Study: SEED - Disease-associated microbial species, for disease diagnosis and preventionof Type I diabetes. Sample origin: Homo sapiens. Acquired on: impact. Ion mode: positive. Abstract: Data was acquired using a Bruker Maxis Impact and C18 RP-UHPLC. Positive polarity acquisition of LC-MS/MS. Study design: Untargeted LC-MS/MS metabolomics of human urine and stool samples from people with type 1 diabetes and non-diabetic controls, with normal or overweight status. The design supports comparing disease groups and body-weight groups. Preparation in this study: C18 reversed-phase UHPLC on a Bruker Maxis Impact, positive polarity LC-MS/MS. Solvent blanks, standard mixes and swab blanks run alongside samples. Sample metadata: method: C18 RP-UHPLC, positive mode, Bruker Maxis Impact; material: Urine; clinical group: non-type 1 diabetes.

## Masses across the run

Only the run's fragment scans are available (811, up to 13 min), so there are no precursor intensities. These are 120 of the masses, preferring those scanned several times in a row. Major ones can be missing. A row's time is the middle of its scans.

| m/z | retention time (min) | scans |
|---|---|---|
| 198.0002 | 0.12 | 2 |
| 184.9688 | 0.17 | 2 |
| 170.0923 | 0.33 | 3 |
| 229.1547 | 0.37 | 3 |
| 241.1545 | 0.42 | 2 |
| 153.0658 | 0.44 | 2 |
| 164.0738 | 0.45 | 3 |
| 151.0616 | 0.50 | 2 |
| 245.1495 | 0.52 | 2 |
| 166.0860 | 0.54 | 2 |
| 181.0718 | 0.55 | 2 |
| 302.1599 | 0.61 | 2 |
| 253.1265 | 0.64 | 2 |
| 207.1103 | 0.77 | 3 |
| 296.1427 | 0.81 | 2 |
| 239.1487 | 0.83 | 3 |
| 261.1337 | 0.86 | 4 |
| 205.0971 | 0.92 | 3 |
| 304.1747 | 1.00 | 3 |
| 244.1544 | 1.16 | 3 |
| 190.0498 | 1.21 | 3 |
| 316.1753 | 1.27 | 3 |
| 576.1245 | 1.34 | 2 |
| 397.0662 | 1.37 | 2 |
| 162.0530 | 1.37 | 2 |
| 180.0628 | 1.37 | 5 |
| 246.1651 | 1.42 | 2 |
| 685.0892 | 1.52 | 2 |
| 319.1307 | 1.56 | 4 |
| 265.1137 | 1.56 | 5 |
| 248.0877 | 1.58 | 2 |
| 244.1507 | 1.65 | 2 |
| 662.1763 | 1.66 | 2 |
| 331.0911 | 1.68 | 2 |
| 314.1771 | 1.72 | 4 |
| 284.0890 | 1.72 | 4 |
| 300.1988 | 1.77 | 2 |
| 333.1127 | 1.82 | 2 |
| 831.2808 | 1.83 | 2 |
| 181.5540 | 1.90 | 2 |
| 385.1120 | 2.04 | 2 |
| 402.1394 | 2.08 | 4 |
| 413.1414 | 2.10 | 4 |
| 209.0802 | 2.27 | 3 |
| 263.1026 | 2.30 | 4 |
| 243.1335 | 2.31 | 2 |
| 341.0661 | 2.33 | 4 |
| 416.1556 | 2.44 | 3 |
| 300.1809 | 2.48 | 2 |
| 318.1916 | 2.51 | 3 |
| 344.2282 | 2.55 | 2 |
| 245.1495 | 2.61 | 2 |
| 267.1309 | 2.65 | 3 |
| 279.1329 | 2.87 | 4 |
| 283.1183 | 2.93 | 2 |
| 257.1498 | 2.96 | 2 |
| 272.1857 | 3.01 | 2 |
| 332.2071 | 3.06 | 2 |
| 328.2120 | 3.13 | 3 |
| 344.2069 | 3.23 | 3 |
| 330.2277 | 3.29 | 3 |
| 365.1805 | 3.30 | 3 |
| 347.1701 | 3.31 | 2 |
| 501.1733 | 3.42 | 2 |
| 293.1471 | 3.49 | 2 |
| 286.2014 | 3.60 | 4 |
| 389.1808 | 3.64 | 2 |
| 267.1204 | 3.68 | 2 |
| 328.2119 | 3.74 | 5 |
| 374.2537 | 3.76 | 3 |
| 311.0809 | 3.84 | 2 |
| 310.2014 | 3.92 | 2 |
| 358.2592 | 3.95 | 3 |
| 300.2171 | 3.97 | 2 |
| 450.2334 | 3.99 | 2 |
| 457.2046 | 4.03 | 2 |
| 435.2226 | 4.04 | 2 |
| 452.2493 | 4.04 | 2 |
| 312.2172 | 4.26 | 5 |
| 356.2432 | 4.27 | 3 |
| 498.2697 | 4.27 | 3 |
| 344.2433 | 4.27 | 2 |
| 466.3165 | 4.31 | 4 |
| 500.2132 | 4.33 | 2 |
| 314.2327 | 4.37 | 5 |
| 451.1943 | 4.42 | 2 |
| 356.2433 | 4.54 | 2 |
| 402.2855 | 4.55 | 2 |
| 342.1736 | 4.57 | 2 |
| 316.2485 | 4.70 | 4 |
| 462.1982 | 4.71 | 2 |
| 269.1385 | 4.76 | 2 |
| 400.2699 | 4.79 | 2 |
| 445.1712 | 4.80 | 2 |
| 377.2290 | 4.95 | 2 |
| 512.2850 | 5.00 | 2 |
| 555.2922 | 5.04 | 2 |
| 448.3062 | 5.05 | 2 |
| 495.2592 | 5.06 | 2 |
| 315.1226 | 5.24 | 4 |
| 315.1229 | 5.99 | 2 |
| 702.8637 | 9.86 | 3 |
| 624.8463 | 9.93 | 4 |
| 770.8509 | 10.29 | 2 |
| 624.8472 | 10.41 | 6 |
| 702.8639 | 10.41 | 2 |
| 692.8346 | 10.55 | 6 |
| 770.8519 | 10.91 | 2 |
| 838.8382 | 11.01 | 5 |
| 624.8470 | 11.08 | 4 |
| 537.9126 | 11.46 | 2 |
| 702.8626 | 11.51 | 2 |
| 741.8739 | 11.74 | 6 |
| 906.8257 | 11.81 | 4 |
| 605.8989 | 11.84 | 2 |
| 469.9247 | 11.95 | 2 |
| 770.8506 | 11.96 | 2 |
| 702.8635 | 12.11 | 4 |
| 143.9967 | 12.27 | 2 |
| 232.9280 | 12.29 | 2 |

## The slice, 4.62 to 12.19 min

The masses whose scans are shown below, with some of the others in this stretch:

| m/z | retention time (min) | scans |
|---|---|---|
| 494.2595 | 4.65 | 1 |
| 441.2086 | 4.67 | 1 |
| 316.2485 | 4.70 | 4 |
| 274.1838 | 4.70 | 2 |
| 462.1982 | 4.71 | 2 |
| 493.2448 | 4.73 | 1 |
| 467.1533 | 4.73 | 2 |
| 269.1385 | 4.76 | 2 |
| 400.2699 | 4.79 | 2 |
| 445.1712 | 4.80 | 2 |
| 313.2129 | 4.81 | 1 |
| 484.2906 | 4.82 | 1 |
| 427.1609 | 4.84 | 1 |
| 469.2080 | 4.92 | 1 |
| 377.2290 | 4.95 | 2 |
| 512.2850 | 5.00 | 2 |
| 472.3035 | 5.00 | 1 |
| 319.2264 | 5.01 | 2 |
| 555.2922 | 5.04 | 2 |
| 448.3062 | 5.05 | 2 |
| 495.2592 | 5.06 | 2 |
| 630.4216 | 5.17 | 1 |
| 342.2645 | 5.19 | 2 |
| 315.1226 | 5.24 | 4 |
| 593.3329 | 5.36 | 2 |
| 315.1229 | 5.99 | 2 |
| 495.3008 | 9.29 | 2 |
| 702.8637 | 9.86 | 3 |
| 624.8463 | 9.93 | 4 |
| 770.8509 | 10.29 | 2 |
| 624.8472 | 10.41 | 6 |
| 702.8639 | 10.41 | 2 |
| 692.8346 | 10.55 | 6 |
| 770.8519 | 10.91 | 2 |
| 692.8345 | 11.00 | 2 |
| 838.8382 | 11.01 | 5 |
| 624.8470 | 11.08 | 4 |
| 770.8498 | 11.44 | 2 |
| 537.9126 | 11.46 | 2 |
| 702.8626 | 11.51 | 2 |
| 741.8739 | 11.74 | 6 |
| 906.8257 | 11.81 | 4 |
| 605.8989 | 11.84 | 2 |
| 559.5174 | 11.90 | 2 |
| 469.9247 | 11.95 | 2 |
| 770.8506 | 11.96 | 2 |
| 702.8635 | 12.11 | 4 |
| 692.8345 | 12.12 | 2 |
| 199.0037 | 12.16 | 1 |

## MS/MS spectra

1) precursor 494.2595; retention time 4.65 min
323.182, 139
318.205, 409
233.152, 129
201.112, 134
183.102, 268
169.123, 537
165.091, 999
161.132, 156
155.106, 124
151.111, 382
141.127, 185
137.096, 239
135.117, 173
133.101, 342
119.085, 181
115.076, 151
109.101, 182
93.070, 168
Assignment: Best ion formula, uncertain: C22H40NO11+.
Peak assignments: 93.070 = C7H9+; 109.101 = C8H13+; 115.076 = C6H11O2+; 119.085 = C9H11+; 133.101 = C10H13+; 135.117 = C10H15+; 137.096 = C9H13O+; 141.127 = C9H17O+; 151.111 = C10H15O+; 155.106 = C9H15O2+; 165.091 = C10H13O2+; 169.123 = C10H17O2+; 183.102 = C10H15O3+; 201.112 = C10H17O4+
Structure candidates for C22H36O11 [M+NH4]+, most likely first: CC(C)=CCCC(C)=CC(=O)OC1OC(COC2OC(C)C(O)C(O)C2O)C(O)C(O)C1O 0.06; C=CC(=C)CCC=C(C)COC1OC(CO)C(OC2OC(CO)C(O)C(O)C2O)C(O)C1O 0.05; other 0.89

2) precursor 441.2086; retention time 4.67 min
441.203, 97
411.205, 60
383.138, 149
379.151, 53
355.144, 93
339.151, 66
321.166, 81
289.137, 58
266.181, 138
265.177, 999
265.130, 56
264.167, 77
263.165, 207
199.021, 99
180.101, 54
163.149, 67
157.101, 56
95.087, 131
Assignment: Ion C20H34NaO9+, likely [M+Na]+ of C20H34O9; structure open. This scan alone may not settle the call.
Peak assignments: 157.101 = C12H13+; 163.149 = C12H19+; 199.021 = C6H8NaO6+; 263.165 = C16H23O3+; 265.177 = C14H26NaO3+

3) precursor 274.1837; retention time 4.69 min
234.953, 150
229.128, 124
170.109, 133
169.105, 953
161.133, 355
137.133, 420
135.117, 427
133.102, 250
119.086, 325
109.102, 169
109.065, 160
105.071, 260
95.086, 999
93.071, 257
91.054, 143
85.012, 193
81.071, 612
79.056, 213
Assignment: Best ion formula, uncertain: C14H28NO2S+.
Peak assignments: 91.054 = C7H7+; 93.071 = C7H9+; 95.086 = C7H11+; 105.071 = C8H9+; 109.065 = C7H9O+; 109.102 = C8H13+; 119.086 = C9H11+; 133.102 = C10H13+; 135.117 = C10H15+; 137.133 = C10H17+; 161.133 = C12H17+; 169.105 = C10H17S+

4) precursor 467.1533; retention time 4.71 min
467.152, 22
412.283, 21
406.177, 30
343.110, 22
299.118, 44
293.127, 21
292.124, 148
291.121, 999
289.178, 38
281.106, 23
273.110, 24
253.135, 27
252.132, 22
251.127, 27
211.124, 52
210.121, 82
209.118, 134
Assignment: Ion C20H28NaO11+, likely [M+Na]+ of C20H28O11; structure open.
Peak assignments: 209.118 = C12H17O3+; 291.121 = C14H20NaO5+; 467.152 = C20H28NaO11+ precursor

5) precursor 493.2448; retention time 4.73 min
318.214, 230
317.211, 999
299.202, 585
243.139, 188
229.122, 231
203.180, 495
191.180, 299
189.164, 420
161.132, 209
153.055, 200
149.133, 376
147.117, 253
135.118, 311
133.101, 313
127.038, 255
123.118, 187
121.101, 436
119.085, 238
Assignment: Best ion formula, uncertain: C26H37O9+.
Peak assignments: 119.085 = C9H11+; 121.101 = C9H13+; 123.118 = C9H15+; 133.101 = C10H13+; 135.118 = C10H15+; 147.117 = C11H15+; 149.133 = C11H17+; 153.055 = C8H9O3+; 161.132 = C12H17+; 189.164 = C14H21+; 191.180 = C14H23+; 203.180 = C15H23+; 229.122 = C15H17O2+; 299.202 = C20H27O2+; 317.211 = C20H29O3+

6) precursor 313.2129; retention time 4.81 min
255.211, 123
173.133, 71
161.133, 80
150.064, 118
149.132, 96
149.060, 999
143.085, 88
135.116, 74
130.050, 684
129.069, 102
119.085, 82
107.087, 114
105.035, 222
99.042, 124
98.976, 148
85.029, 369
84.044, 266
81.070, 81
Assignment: Tentatively the lipid FA 11:1 amide of glutamine (C16H28N2O4, [M+H]+).
Peak assignments: 81.070 = C6H9+; 84.044 = C4H6NO+; 85.029 = C4H5O2+; 119.085 = C9H11+; 130.050 = C5H8NO3+; 143.085 = C11H11+; 149.060 = C9H9O2+; 149.132 = C11H17+; 161.133 = C12H17+; 173.133 = C13H17+

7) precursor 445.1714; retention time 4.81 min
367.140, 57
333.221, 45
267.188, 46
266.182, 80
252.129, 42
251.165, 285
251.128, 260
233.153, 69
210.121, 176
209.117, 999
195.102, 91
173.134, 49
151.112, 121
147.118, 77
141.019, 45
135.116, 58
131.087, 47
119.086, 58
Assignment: Elutes with scan 4, and together they fit one molecule, C20H28O11, as [M+Na]+ there and [M+H]+ here. So this ion is probably C20H29O11+.
Peak assignments: 119.086 = C9H11+; 135.116 = C10H15+; 141.019 = C6H5O4+; 147.118 = C11H15+; 151.112 = C10H15O+; 195.102 = C11H15O3+; 209.117 = C12H17O3+; 233.153 = C15H21O2+; 251.128 = C14H19O4+; 251.165 = C15H23O3+; 367.140 = C18H23O8+ loss of C2H6O3
Structure candidates for C20H28O11 [M+H]+, most likely first: CCCCCc1oc(CCC(=O)OC2OC(C(=O)O)C(O)C(O)C2O)c(C(=O)O)c1C (in silico) 0.10; other 0.90

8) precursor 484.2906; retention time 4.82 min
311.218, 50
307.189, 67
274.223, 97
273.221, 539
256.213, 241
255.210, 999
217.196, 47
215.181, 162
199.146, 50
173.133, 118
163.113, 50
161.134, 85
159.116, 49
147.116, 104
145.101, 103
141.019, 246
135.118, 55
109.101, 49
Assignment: Likely Androsterone glucuronide, CC12CCC3C(CCC4CC(OC5OC(C(=O)O)C(O)C(O)C5O)CCC43C)C1CCC2=O or a close isomer (C25H38O8, [M+NH4]+). Likely class: Steroids and steroid derivatives. This scan alone may not settle the call.
Peak assignments: 109.101 = C8H13+; 141.019 = C6H5O4+; 145.101 = C11H13+; 147.116 = C11H15+; 173.133 = C13H17+; 255.210 = C19H27+; 273.221 = C19H29O+

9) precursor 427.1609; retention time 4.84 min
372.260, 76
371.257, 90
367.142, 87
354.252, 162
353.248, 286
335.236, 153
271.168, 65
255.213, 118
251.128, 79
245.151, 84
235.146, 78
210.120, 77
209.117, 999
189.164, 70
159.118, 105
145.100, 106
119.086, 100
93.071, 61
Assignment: Best ion formula, uncertain: C20H27O10+. This scan alone may not settle the call.
Peak assignments: 119.086 = C9H11+; 145.100 = C11H13+; 189.164 = C14H21+; 209.117 = C12H17O3+; 251.128 = C14H19O4+

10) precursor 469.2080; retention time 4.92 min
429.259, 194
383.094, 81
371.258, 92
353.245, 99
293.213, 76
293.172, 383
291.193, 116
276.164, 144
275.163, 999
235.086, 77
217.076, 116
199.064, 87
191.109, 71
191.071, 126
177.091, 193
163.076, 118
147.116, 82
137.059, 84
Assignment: Best ion formula, uncertain: C23H33O10+. This scan alone may not settle the call.

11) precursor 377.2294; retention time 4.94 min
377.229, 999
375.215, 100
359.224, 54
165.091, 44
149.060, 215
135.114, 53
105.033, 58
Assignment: Best ion formula, uncertain: C20H34NaO5+.
Peak assignments: 105.033 = C7H5O+; 149.060 = C9H9O2+; 165.091 = C10H13O2+; 377.229 = C20H34NaO5+ precursor

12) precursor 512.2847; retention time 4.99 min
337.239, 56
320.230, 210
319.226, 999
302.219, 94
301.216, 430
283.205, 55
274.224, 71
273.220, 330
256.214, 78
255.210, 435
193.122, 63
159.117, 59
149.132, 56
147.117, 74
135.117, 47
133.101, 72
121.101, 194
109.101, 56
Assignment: Ion C26H42NO9+, likely [M+NH4]+ of C26H38O9; structure open.
Peak assignments: 109.101 = C8H13+; 121.101 = C9H13+; 133.101 = C10H13+; 135.117 = C10H15+; 147.117 = C11H15+; 149.132 = C11H17+; 159.117 = C12H15+; 193.122 = C12H17O2+; 255.210 = C19H27+; 301.216 = C20H29O2+; 319.226 = C20H31O3+; 337.239 = C20H33O4+

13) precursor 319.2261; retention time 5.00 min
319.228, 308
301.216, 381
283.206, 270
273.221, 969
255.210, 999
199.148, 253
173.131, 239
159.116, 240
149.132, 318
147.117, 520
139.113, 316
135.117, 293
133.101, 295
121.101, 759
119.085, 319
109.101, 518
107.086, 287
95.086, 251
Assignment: Ion C20H31O3+, likely [M+H]+ of C20H30O3; structure open. Likely class: Prenol lipids.
Peak assignments: 95.086 = C7H11+; 107.086 = C8H11+; 109.101 = C8H13+; 119.085 = C9H11+; 121.101 = C9H13+; 133.101 = C10H13+; 135.117 = C10H15+; 139.113 = C9H15O+; 147.117 = C11H15+; 149.132 = C11H17+; 199.148 = C15H19+; 273.221 = C19H29O+ loss of CH2O2; 283.206 = C20H27O+ loss of 2 H2O; 301.216 = C20H29O2+ loss of H2O; 319.228 = C20H31O3+ precursor
Structure candidates, most likely first: Isosteviol, CC12CCC3C(CCC4C(C)(C(=O)O)CCCC34C)(CC1=O)C2 as [M+H]+ 0.23; Steviol, C=C1CC23CCC4C(C)(C(=O)O)CCCC4(C)C2CCC1(O)C3 as [M+H]+ 0.12; C=C1CCC2C(C)(C(=O)O)CCCC2(C)C1CCC(=CCO)CO as [M+H-H2O]+ 0.08; other 0.57

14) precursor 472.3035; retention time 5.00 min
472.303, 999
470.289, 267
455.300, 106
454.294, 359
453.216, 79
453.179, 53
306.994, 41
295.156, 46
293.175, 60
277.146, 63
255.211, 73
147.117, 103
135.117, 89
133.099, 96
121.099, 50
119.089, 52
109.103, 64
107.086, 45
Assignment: Best ion formula, uncertain: C26H43NNaO5+.
Peak assignments: 107.086 = C8H11+; 135.117 = C10H15+; 147.117 = C11H15+; 255.211 = C19H27+; 293.175 = C17H25O4+; 454.294 = C26H41NNaO4+ loss of H2O; 472.303 = C26H43NNaO5+ precursor

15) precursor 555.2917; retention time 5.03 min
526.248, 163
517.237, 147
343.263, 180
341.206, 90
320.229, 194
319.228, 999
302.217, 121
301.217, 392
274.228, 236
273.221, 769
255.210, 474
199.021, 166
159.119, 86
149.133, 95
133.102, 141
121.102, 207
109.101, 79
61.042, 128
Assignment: Low-mass fragments fit 149.133 C11H17+, 121.102 C9H13+, 109.101 C8H13+. No confident formula. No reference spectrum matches.

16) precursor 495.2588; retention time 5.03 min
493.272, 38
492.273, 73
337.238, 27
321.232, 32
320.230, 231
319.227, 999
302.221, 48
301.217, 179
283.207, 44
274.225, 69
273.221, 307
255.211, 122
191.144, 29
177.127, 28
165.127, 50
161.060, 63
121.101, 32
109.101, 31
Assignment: Appears at about the same time as scan 12, and together they fit one molecule, C26H38O9, as [M+NH4]+ there and [M+H]+ here. That would make the ion C26H39O9+.
Peak assignments: 161.060 = C10H9O2+; 165.127 = C11H17O+; 255.211 = C19H27+; 273.221 = C19H29O+; 301.217 = C20H29O2+; 319.227 = C20H31O3+
Structure candidates for C26H38O9 [M+H]+, most likely first: CC12CCC3C(CCC4C(C)(C(=O)OC5OC(C(=O)O)C(O)C(O)C5O)CCCC34C)(CC1=O)C2 (in silico) 0.11; other 0.89

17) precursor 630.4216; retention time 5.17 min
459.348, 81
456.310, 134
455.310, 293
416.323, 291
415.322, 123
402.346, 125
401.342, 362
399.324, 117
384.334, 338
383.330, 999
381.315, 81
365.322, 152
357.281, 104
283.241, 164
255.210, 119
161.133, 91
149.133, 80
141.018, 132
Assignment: Best ion formula, uncertain: C33H60NO10+. This scan alone may not settle the call.

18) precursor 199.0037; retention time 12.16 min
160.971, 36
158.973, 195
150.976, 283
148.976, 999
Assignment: Reads as inorganic or metal-containing ion.

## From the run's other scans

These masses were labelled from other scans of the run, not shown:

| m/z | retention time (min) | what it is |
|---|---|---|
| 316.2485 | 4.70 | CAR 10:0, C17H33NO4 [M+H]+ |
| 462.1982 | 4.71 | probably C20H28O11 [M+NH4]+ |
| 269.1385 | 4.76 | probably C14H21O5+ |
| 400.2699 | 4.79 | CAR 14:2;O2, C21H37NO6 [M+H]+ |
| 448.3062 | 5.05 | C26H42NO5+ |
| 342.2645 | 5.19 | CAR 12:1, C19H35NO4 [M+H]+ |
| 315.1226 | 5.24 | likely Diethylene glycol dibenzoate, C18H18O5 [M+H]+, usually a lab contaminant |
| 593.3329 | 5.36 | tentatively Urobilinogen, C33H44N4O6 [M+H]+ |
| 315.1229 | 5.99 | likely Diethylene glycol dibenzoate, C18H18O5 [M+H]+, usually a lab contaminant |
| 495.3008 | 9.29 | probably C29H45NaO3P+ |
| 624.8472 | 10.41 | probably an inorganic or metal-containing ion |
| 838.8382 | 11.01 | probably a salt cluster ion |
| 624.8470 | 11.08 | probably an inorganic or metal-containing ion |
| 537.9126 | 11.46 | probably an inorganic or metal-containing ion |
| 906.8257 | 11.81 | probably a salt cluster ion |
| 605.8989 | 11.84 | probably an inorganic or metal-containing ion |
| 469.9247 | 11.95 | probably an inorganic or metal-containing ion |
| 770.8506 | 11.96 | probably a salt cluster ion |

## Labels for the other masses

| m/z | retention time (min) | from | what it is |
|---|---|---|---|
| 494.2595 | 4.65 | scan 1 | tentatively C22H40NO11+ |
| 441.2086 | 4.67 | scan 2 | probably C20H34O9 [M+Na]+ |
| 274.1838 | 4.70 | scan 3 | tentatively C14H28NO2S+ |
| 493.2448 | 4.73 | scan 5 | tentatively C26H37O9+ |
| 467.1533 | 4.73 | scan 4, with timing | probably [M+Na]+ of the molecule that gives 445.1712 (C20H28O11) |
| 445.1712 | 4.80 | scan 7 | probably C20H28O11 [M+H]+ |
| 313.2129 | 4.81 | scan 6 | tentatively FA 11:1 amide of glutamine, C16H28N2O4 [M+H]+ |
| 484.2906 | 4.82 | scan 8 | likely Androsterone glucuronide or an isomer, C25H38O8 [M+NH4]+ |
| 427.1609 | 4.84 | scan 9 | tentatively C20H27O10+ |
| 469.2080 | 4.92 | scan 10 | tentatively C23H33O10+ |
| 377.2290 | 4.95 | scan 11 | tentatively C20H34NaO5+ |
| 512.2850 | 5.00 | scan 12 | probably C26H38O9 [M+NH4]+ |
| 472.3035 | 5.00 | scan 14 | tentatively C26H43NNaO5+ |
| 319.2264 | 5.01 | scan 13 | probably C20H30O3 [M+H]+ |
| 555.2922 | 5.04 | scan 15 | unknown |
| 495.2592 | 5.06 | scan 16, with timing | probably [M+H]+ of the molecule that gives 512.2850 (C26H38O9) |
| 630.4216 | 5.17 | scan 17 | tentatively C33H60NO10+ |
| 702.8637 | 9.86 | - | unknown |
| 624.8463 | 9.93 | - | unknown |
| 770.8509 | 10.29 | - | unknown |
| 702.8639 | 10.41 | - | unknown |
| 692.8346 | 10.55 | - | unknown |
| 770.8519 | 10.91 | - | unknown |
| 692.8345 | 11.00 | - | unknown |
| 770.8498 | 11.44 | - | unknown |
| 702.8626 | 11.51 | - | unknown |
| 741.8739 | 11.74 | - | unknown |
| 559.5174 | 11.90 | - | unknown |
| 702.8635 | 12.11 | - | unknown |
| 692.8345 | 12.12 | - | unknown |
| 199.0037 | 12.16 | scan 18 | probably an inorganic or metal-containing ion |

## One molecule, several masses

- At 4.80 min, 2 masses probably come from one molecule, C20H28O11: 445.1712 [M+H]+ and 467.1533 [M+Na]+.
- At 5.00 min, 2 masses probably come from one molecule, C26H38O9: 512.2850 [M+NH4]+ and 495.2592 [M+H]+.